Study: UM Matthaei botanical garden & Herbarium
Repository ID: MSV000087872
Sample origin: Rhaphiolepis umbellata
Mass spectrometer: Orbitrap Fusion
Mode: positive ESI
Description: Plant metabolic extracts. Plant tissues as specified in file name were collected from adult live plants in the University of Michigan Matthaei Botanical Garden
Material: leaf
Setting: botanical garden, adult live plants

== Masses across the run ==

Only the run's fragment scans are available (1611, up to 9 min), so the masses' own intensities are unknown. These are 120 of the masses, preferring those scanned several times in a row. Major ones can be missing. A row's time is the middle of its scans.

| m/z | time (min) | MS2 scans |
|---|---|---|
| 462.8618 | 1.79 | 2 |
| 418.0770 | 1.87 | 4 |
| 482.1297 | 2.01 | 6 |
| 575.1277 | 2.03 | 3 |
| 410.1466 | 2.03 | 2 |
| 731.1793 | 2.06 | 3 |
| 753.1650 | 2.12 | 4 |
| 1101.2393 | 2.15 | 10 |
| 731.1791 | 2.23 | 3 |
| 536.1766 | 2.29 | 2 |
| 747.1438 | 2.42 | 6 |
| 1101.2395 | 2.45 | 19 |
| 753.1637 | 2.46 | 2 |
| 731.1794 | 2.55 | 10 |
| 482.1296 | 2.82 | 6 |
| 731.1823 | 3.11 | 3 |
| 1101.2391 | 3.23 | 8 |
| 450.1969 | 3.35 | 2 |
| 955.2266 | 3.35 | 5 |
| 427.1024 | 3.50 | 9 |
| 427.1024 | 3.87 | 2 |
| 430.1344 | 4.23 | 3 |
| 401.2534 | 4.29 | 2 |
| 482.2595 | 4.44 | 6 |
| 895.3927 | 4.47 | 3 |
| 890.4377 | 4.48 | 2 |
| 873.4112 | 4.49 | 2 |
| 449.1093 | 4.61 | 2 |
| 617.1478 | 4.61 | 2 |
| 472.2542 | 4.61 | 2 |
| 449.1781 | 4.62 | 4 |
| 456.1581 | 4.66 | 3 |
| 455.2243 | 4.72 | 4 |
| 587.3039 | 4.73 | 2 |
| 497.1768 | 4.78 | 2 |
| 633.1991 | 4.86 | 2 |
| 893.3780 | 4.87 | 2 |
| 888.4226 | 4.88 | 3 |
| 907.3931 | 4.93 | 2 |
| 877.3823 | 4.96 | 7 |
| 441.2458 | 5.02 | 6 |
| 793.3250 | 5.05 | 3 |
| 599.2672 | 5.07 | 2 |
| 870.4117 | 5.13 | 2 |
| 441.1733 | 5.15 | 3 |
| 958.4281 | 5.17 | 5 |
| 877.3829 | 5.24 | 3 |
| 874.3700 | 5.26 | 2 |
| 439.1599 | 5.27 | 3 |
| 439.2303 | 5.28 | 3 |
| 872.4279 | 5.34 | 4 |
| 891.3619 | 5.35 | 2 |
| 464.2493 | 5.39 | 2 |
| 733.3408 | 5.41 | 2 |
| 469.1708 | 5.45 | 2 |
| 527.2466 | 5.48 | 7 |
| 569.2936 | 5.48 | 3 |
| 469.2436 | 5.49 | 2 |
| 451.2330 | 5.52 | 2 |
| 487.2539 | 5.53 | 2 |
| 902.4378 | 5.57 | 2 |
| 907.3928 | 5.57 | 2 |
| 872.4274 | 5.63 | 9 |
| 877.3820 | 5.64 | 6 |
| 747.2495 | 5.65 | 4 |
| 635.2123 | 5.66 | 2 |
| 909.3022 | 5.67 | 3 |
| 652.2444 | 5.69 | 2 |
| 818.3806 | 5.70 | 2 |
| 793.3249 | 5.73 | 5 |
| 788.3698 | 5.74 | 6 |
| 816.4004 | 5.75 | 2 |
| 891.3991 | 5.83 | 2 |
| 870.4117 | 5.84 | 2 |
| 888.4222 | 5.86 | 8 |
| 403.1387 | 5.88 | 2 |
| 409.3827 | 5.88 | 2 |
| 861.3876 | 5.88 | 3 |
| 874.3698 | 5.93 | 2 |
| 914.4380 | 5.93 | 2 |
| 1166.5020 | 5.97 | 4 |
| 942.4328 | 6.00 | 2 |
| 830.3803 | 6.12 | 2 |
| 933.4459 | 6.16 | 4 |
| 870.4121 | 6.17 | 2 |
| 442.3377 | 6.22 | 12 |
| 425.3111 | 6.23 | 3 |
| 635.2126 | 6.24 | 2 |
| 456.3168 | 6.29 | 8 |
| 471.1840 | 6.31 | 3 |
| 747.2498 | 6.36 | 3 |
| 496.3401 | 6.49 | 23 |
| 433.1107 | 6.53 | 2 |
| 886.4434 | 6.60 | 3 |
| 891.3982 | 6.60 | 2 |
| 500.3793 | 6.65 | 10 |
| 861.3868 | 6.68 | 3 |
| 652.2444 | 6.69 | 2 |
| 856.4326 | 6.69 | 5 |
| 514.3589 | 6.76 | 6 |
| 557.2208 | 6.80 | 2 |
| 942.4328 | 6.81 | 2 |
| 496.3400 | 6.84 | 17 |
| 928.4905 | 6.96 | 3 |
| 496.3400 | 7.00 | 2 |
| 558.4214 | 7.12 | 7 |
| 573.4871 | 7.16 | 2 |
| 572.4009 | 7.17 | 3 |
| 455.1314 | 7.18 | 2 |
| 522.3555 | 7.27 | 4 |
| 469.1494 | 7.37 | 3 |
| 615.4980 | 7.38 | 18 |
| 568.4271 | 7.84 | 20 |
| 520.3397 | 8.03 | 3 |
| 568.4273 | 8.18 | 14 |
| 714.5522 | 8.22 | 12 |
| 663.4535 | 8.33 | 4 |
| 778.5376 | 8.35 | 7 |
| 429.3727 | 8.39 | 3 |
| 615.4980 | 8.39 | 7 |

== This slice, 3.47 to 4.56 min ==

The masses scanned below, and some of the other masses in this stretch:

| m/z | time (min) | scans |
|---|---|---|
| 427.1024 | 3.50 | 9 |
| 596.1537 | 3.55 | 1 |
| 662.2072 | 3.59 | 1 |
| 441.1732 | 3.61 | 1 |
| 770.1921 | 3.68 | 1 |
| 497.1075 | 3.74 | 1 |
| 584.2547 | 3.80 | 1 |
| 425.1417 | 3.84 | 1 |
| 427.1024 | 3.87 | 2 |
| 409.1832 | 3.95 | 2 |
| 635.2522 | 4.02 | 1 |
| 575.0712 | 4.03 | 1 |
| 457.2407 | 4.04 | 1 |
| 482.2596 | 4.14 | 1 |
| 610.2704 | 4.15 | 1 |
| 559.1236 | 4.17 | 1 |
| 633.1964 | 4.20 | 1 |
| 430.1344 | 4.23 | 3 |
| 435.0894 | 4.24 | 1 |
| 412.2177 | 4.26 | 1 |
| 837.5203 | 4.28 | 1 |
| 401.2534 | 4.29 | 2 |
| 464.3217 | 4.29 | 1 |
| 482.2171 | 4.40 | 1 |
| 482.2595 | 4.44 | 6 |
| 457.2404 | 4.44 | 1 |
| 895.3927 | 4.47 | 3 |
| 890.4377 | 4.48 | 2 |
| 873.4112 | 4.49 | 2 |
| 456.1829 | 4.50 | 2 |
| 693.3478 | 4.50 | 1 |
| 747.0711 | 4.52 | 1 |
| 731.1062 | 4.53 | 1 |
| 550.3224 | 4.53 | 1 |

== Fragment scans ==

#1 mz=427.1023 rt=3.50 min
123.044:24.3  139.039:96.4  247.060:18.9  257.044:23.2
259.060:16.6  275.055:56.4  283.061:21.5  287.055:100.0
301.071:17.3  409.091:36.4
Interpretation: Likely formula C22H18O9 ([M+H]+, ion C22H19O9+). Estimated probability 0.96.
Peaks: 123.044: C7H7O2+; 139.039: C7H7O3+; 247.060: C13H11O5+; 257.044: C14H9O5+; 259.060: C14H11O5+; 275.055: C14H11O6+; 283.061: C16H11O5+; 287.055: C15H11O6+; 301.071: C16H13O6+; 409.091: C22H17O8+

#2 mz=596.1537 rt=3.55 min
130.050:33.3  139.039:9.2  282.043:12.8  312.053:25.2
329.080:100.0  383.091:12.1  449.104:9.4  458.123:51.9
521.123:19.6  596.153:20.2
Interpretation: Likely formula C25H29N3O12S ([M+H]+, ion C25H30N3O12S+). Estimated probability 0.96. Class: Carboxylic acids and derivatives.
Peaks: 130.050: C5H8NO3+; 139.039: C7H7O3+; 312.053: C16H10NO6+; 329.080: C13H17N2O6S+; 449.104: C20H21N2O8S+; 521.123: C23H25N2O10S+; 596.153: C25H30N3O12S+ (precursor)
Structure candidates for C25H29N3O12S [M+H]+, most likely first: NC(CCC(=O)NC(CSc1cc(C2Oc3cc(O)cc(O)c3CC2O)cc(O)c1O)C(=O)NCC(=O)O)C(=O)O (in silico) (0.08); NC(CCC(=O)NC(CSc1c(C2Oc3cc(O)cc(O)c3CC2O)ccc(O)c1O)C(=O)NCC(=O)O)C(=O)O (in silico) (0.07); something else (0.85)

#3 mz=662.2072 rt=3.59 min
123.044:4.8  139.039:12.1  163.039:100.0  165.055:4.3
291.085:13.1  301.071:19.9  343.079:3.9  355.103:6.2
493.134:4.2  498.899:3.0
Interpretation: Best ion formula, uncertain: C31H36NO15+. Estimated probability 0.80.
Peaks: 123.044: C7H7O2+; 139.039: C7H7O3+; 163.039: C9H7O3+; 165.055: C9H9O3+; 301.071: C16H13O6+; 355.103: C16H19O9+; 493.134: C23H25O12+

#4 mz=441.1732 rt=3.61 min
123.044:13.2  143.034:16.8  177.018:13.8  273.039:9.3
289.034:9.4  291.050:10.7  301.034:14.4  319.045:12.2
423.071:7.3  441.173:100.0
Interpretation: Best ion formula, uncertain: C19H30NaO10+. A better scan would help confirm this.

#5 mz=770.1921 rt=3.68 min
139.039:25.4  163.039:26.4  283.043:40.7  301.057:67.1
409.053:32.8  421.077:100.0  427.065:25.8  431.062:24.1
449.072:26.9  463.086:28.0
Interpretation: Best ion formula, uncertain: C36H36NO18+. Estimated probability 0.80.
Peaks: 139.039: C7H7O3+; 163.039: C9H7O3+; 301.057: C12H13O9+; 421.077: C19H17O11+; 427.065: C21H15O10+; 431.062: C20H15O11+; 449.072: C20H17O12+; 463.086: C21H19O12+

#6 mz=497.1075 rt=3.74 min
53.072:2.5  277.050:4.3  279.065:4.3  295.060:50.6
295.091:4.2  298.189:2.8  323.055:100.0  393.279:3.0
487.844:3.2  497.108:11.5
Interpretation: Composition C25H21O11+; not identified further. Estimated probability 0.97.
Peaks: 277.050: C17H9O4+; 279.065: C17H11O4+; 295.060: C17H11O5+; 323.055: C18H11O6+; 497.108: C25H21O11+ (precursor)

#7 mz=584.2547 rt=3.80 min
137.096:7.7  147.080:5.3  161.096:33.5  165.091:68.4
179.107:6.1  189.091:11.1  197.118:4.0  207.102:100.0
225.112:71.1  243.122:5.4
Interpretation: Likely formula C24H38O15 ([M+NH4]+, ion C24H42NO15+). Estimated probability 0.99.
Peaks: 137.096: C9H13O+; 147.080: C10H11O+; 161.096: C11H13O+; 165.091: C10H13O2+; 179.107: C11H15O2+; 189.091: C12H13O2+; 207.102: C12H15O3+; 225.112: C12H17O4+; 243.122: C12H19O5+

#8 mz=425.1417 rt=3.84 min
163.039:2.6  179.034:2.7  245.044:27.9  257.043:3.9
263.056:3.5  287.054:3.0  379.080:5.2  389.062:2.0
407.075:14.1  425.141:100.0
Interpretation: Best ion formula, uncertain: C18H26NaO10+. A better scan would help confirm this.

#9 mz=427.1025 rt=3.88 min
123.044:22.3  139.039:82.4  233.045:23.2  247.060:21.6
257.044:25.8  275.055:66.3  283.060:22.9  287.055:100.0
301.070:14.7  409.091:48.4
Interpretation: Composition C22H19O9+; not identified further. Estimated probability 1.00.
Peaks: 123.044: C7H7O2+; 139.039: C7H7O3+; 233.045: C12H9O5+; 247.060: C13H11O5+; 257.044: C14H9O5+; 275.055: C14H11O6+; 283.060: C16H11O5+; 287.055: C15H11O6+; 409.091: C22H17O8+

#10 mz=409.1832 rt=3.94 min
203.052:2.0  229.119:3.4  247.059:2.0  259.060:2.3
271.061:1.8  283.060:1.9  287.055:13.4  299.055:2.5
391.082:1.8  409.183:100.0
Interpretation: Best ion formula, uncertain: C19H30NaO8+. A better scan would help confirm this.

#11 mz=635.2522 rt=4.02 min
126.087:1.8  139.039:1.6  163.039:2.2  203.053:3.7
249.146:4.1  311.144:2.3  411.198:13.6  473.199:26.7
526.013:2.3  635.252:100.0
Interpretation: Likely formula C26H44O16 ([M+Na]+, ion C26H44NaO16+). Estimated probability 0.94.
Peaks: 139.039: C7H7O3+; 163.039: C9H7O3+; 203.053: C6H12NaO6+; 249.146: C13H22NaO3+; 311.144: C23H19O+; 473.199: C20H34NaO11+; 635.252: C26H44NaO16+ (precursor)
Structure candidates for C26H44O16 [M+Na]+, most likely first: CC(CC=CCC(C)C(CC(=O)O)OC1OC(CO)C(O)C(O)C1O)C(CC(=O)O)OC1OC(CO)C(O)C(O)C1O (0.19); something else (0.81)

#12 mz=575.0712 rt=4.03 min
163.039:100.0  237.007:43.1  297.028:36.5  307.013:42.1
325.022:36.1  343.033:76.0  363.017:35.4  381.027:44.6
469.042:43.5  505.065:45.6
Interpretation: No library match. Tentative formulas, best first: C22H23O16S+ 0.57. The first would be C22H22O16S as [M+H]+. Assuming C22H23O16S+: fragment formulas: 381.027 C16H13O9S+, 363.017 C16H11O8S+, 343.033 C10H15O11S+, 325.022 C10H13O10S+, 307.013 C10H11O9S+, 297.028 C9H13O9S+, 237.007 C7H9O7S+, 163.039 C9H7O3+.

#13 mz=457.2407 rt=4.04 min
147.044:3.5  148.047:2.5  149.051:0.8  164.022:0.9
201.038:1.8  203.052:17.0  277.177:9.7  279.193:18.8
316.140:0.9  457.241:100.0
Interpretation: Likely formula C21H38O9 ([M+Na]+, ion C21H38NaO9+). Estimated probability 0.97.
Peaks: 147.044: C9H7O2+; 201.038: C6H10NaO6+; 203.052: C6H12NaO6+; 277.177: C15H26NaO3+; 279.193: C15H28NaO3+; 457.241: C21H38NaO9+ (precursor)

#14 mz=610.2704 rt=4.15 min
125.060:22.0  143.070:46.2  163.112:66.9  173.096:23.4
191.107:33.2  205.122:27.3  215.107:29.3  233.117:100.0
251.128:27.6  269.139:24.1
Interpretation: Likely formula C26H40O15 ([M+NH4]+, ion C26H44NO15+). Estimated probability 0.98.
Peaks: 125.060: C7H9O2+; 143.070: C7H11O3+; 163.112: C11H15O+; 173.096: C12H13O+; 191.107: C12H15O2+; 205.122: C13H17O2+; 215.107: C14H15O2+; 233.117: C14H17O3+; 251.128: C14H19O4+; 269.139: C14H21O5+

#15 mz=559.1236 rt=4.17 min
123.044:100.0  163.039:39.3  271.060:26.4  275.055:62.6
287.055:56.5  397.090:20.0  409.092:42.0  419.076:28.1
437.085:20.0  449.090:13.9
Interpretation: Composition C30H23O11+; not identified further. Estimated probability 0.96.
Peaks: 123.044: C7H7O2+; 163.039: C9H7O3+; 271.060: C15H11O5+; 275.055: C14H11O6+; 287.055: C15H11O6+; 409.092: C22H17O8+; 419.076: C23H15O8+; 449.090: C24H17O9+
Structure candidates for C30H22O11 [M+H]+, most likely first: OC1=Cc2c(O)cc3c(c2OC1c1ccc(O)c(O)c1)C1(CO3)c2c(O)cc(O)cc2OC1c1ccc(O)c(O)c1 (0.08); O=C1Cc2c(O)cc3c(c2OC1c1ccc(O)c(O)c1)C1c2c(O)cc(O)cc2OC(c2ccc(O)cc2)(O3)C1O (in silico) (0.04); something else (0.88)

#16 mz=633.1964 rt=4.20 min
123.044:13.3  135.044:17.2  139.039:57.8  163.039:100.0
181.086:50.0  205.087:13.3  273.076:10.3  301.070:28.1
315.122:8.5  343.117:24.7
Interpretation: Likely formula C34H32O12 ([M+H]+, ion C34H33O12+). Estimated probability 0.93.
Peaks: 123.044: C7H7O2+; 135.044: C8H7O2+; 139.039: C7H7O3+; 163.039: C9H7O3+; 181.086: C10H13O3+; 205.087: C12H13O3+; 273.076: C15H13O5+; 301.070: C16H13O6+; 343.117: C19H19O6+

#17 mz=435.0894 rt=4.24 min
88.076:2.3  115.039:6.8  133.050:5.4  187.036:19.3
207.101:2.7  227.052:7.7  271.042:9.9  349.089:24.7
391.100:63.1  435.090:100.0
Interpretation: Likely formula C18H20O11 ([M+Na]+, ion C18H20NaO11+). Estimated probability 0.97.
Peaks: 115.039: C5H7O3+; 133.050: C5H9O4+; 187.036: C9H8NaO3+; 207.101: C12H15O3+; 227.052: C8H12NaO6+; 271.042: C9H12NaO8+; 349.089: C15H18NaO8+; 391.100: C17H20NaO9+; 435.090: C18H20NaO11+ (precursor)
Structure candidates for C18H20O11 [M+Na]+, most likely first: O=C(O)C=Cc1ccc(OC2OC(COC(=O)CC(=O)O)C(O)C(O)C2O)cc1 (in silico) (0.05); O=C(O)CC(=O)OCC1OC(OC(=O)C=Cc2ccc(O)cc2)C(O)C(O)C1O (in silico) (0.05); something else (0.90)

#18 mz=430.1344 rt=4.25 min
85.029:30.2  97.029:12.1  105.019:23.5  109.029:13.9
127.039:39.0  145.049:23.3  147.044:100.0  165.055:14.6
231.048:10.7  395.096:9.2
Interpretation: Comes out with scan 17, and together they fit one molecule, C18H20O11, as [M+Na]+ there and [M+NH4]+ here. So this ion is probably C18H24NO11+.
Peaks: 85.029: C4H5O2+; 97.029: C5H5O2+; 105.019: C3H5O4+; 109.029: C6H5O2+; 127.039: C6H7O3+; 145.049: C6H9O4+; 147.044: C9H7O2+; 165.055: C9H9O3+; 395.096: C18H19O10+
Structure candidates for C18H20O11 [M+NH4]+, most likely first: O=C(O)C=Cc1ccc(OC2OC(COC(=O)CC(=O)O)C(O)C(O)C2O)cc1 (in silico) (0.19); something else (0.81)

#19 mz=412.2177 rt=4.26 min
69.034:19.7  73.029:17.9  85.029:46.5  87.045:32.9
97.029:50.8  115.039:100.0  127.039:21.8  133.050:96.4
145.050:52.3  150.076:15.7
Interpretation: [M+NH4]+ of C17H30O10; a weak lead is CC(C)=CCCOC1OC(COC2OCC(O)(CO)C2O)C(O)C(O)C1O or something close to it. Estimated probability 0.52. Class: Fatty Acyls.
Peaks: 69.034: C4H5O+; 73.029: C3H5O2+; 85.029: C4H5O2+; 87.045: C4H7O2+; 97.029: C5H5O2+; 115.039: C5H7O3+; 127.039: C6H7O3+; 133.050: C5H9O4+; 145.050: C6H9O4+; 150.076: C5H12NO4+

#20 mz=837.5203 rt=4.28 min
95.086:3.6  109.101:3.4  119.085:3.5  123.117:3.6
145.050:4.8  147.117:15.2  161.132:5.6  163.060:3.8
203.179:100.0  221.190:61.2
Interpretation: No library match. Formula: undetermined. Fragments with one fitting formula: 161.132 C12H17+, 147.117 C11H15+.

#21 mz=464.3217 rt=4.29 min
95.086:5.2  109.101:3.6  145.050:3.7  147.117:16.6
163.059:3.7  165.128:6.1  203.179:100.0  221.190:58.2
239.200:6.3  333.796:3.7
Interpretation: Likely formula C23H42O8 ([M+NH4]+, ion C23H46NO8+). Estimated probability 0.86.
Peaks: 95.086: C7H11+; 147.117: C11H15+; 165.128: C11H17O+; 203.179: C15H23+; 221.190: C15H25O+; 239.200: C15H27O2+

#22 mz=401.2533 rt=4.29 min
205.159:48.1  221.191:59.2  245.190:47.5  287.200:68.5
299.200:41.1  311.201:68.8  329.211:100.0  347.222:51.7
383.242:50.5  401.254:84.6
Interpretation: Likely formula C21H36O7 ([M+H]+, ion C21H37O7+). Estimated probability 0.85.
Peaks: 205.159: C14H21O+; 221.191: C15H25O+; 287.200: C19H27O2+; 299.200: C20H27O2+; 311.201: C21H27O2+; 329.211: C21H29O3+; 347.222: C21H31O4+; 383.242: C21H35O6+; 401.254: C21H37O7+ (precursor)

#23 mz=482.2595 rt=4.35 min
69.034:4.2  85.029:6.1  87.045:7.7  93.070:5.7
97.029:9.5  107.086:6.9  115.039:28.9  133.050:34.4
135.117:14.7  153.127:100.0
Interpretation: Likely formula C21H36O11 ([M+NH4]+, ion C21H40NO11+). Estimated probability 0.97.
Peaks: 69.034: C4H5O+; 85.029: C4H5O2+; 87.045: C4H7O2+; 93.070: C7H9+; 97.029: C5H5O2+; 107.086: C8H11+; 115.039: C5H7O3+; 133.050: C5H9O4+; 135.117: C10H15+; 153.127: C10H17O+
Structure candidates for C21H36O11 [M+NH4]+, most likely first: C=CC1(C)CCC(C(C)(C)OC2OC(COC3OCC(O)(CO)C3O)C(O)C(O)C2O)O1 (0.13); CC1(C)C2CCC(O)(COC3OC(COC4OCC(O)(CO)C4O)C(O)C(O)C3O)C1C2 (0.04); CC1(C)OC2(C)CCC1CC2OC1OC(COC2OCC(O)(CO)C2O)C(O)C(O)C1O (0.04); Linalool oxide D 3-[apiosyl-(1->6)-glucoside], C=CC1(C)CCC(OC2OC(COC3OCC(O)(CO)C3O)C(O)C(O)C2O)C(C)(C)O1 (0.04); something else (0.75)

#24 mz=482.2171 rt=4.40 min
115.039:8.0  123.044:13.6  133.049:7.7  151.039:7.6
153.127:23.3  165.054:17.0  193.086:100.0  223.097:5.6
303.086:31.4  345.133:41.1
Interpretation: Best ion formula, uncertain: C27H32NO7+. Estimated probability 0.57.
Peaks: 115.039: C5H7O3+; 123.044: C7H7O2+; 133.049: C5H9O4+; 151.039: C8H7O3+; 153.127: C10H17O+; 165.054: C9H9O3+; 193.086: C11H13O3+; 223.097: C12H15O4+; 303.086: C16H15O6+; 345.133: C19H21O6+

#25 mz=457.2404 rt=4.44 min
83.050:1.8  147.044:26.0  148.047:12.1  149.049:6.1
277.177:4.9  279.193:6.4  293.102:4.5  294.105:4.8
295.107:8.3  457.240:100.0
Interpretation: Likely formula C21H38O9 ([M+Na]+, ion C21H38NaO9+). A better scan would help confirm this. Estimated probability 0.92.
Peaks: 83.050: C5H7O+; 147.044: C9H7O2+; 277.177: C15H26NaO3+; 279.193: C15H28NaO3+; 457.240: C21H38NaO9+ (precursor)

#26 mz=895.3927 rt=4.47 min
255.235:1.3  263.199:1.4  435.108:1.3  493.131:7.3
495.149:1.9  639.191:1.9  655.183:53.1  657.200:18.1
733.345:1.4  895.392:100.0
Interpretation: Best ion formula, uncertain: C44H63O19+. Another ion of the same compound would help confirm this.

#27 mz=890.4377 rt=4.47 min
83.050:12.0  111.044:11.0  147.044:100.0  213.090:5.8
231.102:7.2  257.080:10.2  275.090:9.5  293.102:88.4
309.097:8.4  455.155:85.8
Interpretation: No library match. Formula: undetermined. Fragments with one fitting formula: 111.044 C6H7O2+, 83.050 C5H7O+.

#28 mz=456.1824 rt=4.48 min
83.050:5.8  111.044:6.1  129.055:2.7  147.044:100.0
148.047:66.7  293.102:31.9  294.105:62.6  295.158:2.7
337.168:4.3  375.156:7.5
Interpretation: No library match. Formula: undetermined. Fragments with one fitting formula: 111.044 C6H7O2+, 83.050 C5H7O+.

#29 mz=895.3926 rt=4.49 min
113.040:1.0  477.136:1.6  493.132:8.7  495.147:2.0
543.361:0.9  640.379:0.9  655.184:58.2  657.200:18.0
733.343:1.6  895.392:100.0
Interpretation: Best ion formula, uncertain: C44H63O19+. Another ion of the same compound would help confirm this.

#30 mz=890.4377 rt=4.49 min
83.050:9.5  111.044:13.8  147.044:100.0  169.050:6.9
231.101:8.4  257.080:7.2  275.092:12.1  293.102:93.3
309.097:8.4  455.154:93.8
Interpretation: Best ion formula, uncertain: C42H68NO19+. Another ion of the same compound would help confirm this. Estimated probability 0.67.
Peaks: 83.050: C5H7O+; 111.044: C6H7O2+; 147.044: C9H7O2+; 169.050: C8H9O4+; 231.101: C14H15O3+; 257.080: C15H13O4+; 275.092: C15H15O5+; 293.102: C15H17O6+; 309.097: C15H17O7+; 455.154: C21H27O11+

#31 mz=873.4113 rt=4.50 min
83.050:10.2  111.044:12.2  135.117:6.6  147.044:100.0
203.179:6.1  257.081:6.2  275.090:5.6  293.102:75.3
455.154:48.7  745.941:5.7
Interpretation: Best ion formula, uncertain: C40H66NaO19+. Another ion of the same compound would help confirm this. Estimated probability 0.63.
Peaks: 83.050: C5H7O+; 111.044: C6H7O2+; 135.117: C10H15+; 147.044: C9H7O2+; 203.179: C15H23+; 257.081: C15H13O4+; 275.090: C13H16NaO5+

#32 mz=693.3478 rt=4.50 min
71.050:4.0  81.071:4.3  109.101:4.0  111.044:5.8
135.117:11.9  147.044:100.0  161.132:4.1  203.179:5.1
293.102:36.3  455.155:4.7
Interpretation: Best ion formula, uncertain: C36H53O13+. Estimated probability 0.80.
Peaks: 71.050: C4H7O+; 81.071: C6H9+; 111.044: C6H7O2+; 135.117: C10H15+; 147.044: C9H7O2+; 161.132: C12H17+; 203.179: C15H23+; 293.102: C15H17O6+; 455.155: C21H27O11+

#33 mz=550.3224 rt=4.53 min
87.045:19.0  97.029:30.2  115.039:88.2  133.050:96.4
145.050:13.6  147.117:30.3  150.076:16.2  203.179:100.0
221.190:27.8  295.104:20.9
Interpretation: Likely formula C26H44O11 ([M+NH4]+, ion C26H48NO11+). Estimated probability 0.97.
Peaks: 87.045: C4H7O2+; 97.029: C5H5O2+; 115.039: C5H7O3+; 133.050: C5H9O4+; 145.050: C6H9O4+; 147.117: C11H15+; 150.076: C5H12NO4+; 203.179: C15H23+; 221.190: C15H25O+; 295.104: C11H19O9+

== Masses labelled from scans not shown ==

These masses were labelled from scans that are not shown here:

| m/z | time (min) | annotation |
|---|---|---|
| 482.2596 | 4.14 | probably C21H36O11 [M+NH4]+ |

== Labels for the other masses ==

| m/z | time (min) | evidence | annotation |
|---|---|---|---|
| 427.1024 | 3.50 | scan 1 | probably C22H18O9 [M+H]+ |
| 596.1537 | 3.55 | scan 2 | probably C25H29N3O12S [M+H]+ |
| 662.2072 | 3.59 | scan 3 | tentatively C31H36NO15+ |
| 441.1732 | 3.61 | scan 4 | tentatively C19H30NaO10+ |
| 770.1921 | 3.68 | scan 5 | tentatively C36H36NO18+ |
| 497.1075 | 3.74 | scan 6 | C25H21O11+ |
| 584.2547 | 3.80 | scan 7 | probably C24H38O15 [M+NH4]+ |
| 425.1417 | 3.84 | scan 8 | tentatively C18H26NaO10+ |
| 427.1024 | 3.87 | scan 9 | C22H19O9+ |
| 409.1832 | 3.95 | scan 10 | tentatively C19H30NaO8+ |
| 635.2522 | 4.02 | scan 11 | probably C26H44O16 [M+Na]+ |
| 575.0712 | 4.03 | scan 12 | unknown |
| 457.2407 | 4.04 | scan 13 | probably C21H38O9 [M+Na]+ |
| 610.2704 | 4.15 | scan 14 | probably C26H40O15 [M+NH4]+ |
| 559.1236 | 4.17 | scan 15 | C30H23O11+ |
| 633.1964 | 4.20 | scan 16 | probably C34H32O12 [M+H]+ |
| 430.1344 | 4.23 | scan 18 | probably C18H20O11 [M+NH4]+ |
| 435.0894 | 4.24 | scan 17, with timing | probably [M+Na]+ of the molecule that gives 430.1344 (C18H20O11) |
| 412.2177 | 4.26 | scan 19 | tentatively CC(C)=CCCOC1OC(COC2OCC(O)(CO)C2O)C(O)C(O)C1O or an isomer, C17H30O10 [M+NH4]+ |
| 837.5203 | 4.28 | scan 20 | unknown |
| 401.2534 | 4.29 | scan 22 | probably C21H36O7 [M+H]+ |
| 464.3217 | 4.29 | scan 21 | probably C23H42O8 [M+NH4]+ |
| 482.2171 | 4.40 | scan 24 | tentatively C27H32NO7+ |
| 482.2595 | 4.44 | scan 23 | probably C21H36O11 [M+NH4]+ |
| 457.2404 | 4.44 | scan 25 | probably C21H38O9 [M+Na]+ |
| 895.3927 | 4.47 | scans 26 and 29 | tentatively C44H63O19+ |
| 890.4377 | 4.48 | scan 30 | tentatively C42H68NO19+ |
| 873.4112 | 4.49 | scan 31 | tentatively C40H66NaO19+ |
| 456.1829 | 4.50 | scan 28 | unknown |
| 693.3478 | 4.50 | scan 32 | tentatively C36H53O13+ |
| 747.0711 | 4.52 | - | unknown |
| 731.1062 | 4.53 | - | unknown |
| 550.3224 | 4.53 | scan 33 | probably C26H44O11 [M+NH4]+ |

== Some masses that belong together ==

- At 4.23 min, 2 masses probably come from one molecule, C18H20O11: 430.1344 [M+NH4]+ and 435.0894 [M+Na]+.